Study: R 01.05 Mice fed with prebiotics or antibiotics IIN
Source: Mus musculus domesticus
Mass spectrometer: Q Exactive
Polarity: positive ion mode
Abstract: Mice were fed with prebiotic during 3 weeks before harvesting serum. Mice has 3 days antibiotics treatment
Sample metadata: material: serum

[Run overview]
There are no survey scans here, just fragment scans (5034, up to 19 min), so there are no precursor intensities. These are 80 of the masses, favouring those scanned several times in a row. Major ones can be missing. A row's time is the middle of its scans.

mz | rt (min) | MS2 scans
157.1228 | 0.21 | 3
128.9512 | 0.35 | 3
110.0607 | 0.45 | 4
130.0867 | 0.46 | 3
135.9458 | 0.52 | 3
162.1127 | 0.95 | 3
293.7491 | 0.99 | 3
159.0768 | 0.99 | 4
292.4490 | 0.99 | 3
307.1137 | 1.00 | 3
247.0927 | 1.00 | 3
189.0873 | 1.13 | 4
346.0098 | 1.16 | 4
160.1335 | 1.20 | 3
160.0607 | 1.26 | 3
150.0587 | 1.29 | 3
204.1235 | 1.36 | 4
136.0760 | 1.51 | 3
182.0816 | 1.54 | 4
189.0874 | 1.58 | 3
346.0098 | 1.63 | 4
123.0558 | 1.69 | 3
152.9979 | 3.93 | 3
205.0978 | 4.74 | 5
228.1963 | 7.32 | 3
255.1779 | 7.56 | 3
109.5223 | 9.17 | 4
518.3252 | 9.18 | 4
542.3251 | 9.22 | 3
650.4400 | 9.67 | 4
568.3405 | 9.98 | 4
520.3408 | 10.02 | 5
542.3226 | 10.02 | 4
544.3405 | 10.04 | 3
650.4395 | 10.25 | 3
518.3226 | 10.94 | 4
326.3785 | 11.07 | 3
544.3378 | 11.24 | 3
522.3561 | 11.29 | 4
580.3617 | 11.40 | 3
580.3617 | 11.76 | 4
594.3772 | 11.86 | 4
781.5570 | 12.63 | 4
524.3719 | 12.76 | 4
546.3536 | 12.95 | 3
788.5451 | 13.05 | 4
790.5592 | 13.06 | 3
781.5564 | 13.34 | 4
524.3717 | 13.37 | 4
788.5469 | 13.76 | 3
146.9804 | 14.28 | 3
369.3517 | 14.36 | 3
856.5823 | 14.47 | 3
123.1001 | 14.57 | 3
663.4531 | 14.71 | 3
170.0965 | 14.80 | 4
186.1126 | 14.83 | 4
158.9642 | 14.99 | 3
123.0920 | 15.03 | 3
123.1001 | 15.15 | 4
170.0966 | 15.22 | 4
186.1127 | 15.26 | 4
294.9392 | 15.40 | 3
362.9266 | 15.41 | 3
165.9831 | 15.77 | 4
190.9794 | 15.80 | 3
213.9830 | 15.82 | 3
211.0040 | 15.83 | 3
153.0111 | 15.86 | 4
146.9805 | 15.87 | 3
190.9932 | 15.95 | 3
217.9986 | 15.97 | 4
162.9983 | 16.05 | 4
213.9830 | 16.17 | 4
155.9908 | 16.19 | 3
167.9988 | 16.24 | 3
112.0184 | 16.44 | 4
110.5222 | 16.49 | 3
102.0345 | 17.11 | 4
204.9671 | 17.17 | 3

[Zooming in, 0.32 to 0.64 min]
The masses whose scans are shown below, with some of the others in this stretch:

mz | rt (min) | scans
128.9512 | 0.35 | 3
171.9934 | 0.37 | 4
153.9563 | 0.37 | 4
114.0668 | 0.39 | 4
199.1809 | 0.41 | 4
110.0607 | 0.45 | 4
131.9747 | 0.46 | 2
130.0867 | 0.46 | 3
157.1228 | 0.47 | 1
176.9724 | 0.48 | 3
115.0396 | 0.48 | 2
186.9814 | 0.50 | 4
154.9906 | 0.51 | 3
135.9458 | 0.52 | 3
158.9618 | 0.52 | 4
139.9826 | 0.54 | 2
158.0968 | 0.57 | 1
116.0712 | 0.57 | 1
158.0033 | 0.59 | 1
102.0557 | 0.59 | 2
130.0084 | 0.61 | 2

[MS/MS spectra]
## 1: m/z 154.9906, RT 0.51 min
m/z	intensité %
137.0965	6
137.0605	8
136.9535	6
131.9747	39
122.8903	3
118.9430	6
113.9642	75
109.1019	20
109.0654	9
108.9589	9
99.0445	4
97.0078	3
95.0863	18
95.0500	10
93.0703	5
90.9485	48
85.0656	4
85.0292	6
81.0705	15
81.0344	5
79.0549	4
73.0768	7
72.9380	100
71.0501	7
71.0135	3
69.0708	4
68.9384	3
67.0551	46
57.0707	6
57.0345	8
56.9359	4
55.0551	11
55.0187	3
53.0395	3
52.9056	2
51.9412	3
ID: Probably not a sample metabolite as such: iron adduct ion, FeC4H7N2O+.

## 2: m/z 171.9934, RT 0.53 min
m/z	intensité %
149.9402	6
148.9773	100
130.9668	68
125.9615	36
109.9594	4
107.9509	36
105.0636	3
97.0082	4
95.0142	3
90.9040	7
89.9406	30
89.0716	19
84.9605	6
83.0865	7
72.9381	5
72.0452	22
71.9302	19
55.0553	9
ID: Likely inorganic or metal-containing ion.

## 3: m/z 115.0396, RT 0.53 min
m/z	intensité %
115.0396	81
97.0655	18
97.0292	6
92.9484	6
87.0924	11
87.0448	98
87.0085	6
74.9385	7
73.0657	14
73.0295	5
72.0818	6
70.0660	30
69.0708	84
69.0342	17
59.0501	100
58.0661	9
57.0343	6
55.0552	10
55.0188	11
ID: Precursor loses CO to 87.0448, CH2O2 to 69.0342, C2H4O2 to 55.0188.

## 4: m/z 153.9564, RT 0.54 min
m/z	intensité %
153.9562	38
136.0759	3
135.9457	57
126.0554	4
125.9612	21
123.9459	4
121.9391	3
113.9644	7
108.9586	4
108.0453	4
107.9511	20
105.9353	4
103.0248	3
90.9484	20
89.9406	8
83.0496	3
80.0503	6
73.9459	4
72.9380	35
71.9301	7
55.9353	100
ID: Likely inorganic or metal-containing ion.

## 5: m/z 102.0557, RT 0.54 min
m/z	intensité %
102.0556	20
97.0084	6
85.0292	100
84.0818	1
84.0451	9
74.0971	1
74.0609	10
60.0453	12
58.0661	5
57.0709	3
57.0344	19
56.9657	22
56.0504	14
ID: Likely formula C4H7NO2 ([M+H]+, ion C4H8NO2+).
Assigned peaks:
  102.0556 C4H8NO2+ (precursor)
  85.0292 C4H5O2+
  84.0451 C4H6NO+
  74.0609 C3H8NO+
  60.0453 C2H6NO+
  58.0661 C3H8N+
  57.0344 C3H5O+
  56.0504 C3H6N+
Possible structures for C4H7NO2 [M+H]+ (probability):
  Acetoacetamide, CC(=O)CC(N)=O: 27%
  other: 73%

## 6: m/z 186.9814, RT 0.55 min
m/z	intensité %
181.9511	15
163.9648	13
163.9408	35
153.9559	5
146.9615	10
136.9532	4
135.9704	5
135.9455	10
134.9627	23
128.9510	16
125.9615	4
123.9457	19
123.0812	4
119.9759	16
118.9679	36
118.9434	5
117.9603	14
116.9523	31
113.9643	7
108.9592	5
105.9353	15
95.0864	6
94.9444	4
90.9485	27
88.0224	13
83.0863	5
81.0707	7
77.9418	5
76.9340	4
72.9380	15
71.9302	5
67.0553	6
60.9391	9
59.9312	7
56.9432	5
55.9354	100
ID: Likely inorganic or metal-containing ion.

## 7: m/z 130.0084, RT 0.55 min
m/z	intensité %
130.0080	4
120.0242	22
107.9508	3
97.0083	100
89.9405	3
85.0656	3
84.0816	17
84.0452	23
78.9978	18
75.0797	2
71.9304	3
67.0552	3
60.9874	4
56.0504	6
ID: Probably not a sample metabolite as such: aluminium adduct ion, AlC3H5NO3+.

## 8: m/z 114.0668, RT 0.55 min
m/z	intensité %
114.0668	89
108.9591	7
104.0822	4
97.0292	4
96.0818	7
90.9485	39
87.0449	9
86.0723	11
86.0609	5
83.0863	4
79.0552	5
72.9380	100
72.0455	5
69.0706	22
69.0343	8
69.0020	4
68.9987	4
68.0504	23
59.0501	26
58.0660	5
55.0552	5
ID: Tentative composition C4H8N3O+.

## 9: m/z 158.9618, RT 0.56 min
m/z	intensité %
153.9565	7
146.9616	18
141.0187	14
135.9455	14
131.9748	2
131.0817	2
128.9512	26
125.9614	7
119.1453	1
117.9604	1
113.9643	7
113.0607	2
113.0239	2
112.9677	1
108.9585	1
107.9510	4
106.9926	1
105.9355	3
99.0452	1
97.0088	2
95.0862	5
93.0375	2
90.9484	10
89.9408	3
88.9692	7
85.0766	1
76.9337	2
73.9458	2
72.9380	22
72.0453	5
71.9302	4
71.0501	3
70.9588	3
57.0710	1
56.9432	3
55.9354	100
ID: Likely salt cluster ion.

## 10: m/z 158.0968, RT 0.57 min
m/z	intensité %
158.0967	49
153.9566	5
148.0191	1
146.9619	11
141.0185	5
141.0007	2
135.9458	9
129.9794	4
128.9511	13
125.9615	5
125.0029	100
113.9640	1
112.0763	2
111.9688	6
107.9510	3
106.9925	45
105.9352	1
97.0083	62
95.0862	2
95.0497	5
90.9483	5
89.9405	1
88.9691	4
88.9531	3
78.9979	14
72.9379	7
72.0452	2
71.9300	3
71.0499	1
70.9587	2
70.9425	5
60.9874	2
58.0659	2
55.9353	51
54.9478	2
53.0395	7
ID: Unknown.

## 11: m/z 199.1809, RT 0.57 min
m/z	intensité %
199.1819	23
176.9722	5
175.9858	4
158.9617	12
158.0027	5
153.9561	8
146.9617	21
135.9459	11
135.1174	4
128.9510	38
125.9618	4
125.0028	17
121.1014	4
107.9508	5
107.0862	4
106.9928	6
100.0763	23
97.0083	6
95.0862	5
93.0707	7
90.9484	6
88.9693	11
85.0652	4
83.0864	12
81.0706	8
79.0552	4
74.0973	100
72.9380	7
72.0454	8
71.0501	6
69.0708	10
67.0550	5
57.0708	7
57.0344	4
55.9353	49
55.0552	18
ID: Tentative composition C11H23N2O+.

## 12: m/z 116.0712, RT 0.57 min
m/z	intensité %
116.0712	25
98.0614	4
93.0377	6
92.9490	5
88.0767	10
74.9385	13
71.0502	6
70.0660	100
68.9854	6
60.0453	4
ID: Likely Proline, O=C(O)C1CCCN1 (C5H9NO2, [M+H]+).
Assigned peaks:
  116.0712 C5H10NO2+ (precursor)
  98.0614 C5H8NO+
  88.0767 C4H10NO+
  71.0502 C4H7O+
  70.0660 C4H8N+ pyrrolinium (proline/pyrrolidine immonium)
  60.0453 C2H6NO+
Possible structures for C5H9NO2 [M+H]+ (probability):
  Proline, O=C(O)C1CCCN1: 71%
  other: 29%

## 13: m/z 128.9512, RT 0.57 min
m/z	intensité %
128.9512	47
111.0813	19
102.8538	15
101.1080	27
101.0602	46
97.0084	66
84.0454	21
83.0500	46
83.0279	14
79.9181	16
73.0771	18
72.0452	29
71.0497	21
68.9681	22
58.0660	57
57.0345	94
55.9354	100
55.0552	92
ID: Tentative composition C2H3Cl2O2+. This spectrum alone may not be enough to confirm it. Some main peaks are unassigned, so the spectrum may be mixed.

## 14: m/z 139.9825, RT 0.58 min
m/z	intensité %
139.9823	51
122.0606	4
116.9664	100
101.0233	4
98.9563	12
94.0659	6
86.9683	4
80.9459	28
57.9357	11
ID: Likely inorganic or metal-containing ion.

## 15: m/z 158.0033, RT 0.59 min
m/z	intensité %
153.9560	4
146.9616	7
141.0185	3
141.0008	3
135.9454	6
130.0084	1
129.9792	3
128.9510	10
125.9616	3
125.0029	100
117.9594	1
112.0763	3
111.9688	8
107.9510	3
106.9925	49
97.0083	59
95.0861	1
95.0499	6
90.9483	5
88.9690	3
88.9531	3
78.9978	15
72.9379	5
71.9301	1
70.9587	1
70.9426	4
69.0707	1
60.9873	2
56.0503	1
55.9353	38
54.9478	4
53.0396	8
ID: Unassigned.

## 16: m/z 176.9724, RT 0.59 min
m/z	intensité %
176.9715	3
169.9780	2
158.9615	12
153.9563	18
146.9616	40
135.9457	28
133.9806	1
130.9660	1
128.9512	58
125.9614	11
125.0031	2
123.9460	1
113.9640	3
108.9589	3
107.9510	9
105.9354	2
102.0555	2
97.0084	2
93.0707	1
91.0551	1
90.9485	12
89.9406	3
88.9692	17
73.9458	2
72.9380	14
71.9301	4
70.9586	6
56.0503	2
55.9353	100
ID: Likely inorganic or metal-containing ion.

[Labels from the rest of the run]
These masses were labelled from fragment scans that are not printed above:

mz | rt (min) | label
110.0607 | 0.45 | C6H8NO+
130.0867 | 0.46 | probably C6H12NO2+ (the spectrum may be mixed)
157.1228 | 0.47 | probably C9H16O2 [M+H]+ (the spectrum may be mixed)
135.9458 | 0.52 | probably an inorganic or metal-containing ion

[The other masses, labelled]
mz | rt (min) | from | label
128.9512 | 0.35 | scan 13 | tentatively C2H3Cl2O2+ (the spectrum may be mixed)
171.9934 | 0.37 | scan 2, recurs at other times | probably an inorganic or metal-containing ion (perhaps background, or a peak's tail)
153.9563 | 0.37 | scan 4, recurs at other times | probably an inorganic or metal-containing ion (perhaps background, or a peak's tail)
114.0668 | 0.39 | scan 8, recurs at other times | tentatively C4H8N3O+ (perhaps background, or a peak's tail)
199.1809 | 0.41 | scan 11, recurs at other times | tentatively C11H23N2O+ (perhaps background, or a peak's tail)
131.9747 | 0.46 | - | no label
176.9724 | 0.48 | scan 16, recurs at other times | probably an inorganic or metal-containing ion (perhaps background, or a peak's tail)
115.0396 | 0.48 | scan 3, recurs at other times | no label (perhaps background, or a peak's tail)
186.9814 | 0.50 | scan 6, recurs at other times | probably an inorganic or metal-containing ion (perhaps background, or a peak's tail)
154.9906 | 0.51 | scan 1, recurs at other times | probably an iron adduct ion (perhaps background, or a peak's tail)
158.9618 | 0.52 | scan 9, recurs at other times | probably a salt cluster ion (perhaps background, or a peak's tail)
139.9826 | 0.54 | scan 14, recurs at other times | probably an inorganic or metal-containing ion (perhaps background, or a peak's tail)
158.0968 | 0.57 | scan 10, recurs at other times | no label (perhaps background, or a peak's tail)
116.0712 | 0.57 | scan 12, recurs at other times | likely Proline, C5H9NO2 [M+H]+ (perhaps background, or a peak's tail)
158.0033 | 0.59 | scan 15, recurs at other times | no label (perhaps background, or a peak's tail)
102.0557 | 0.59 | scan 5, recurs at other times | probably C4H7NO2 [M+H]+ (perhaps background, or a peak's tail)
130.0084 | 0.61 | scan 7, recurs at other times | probably an aluminium adduct ion (perhaps background, or a peak's tail)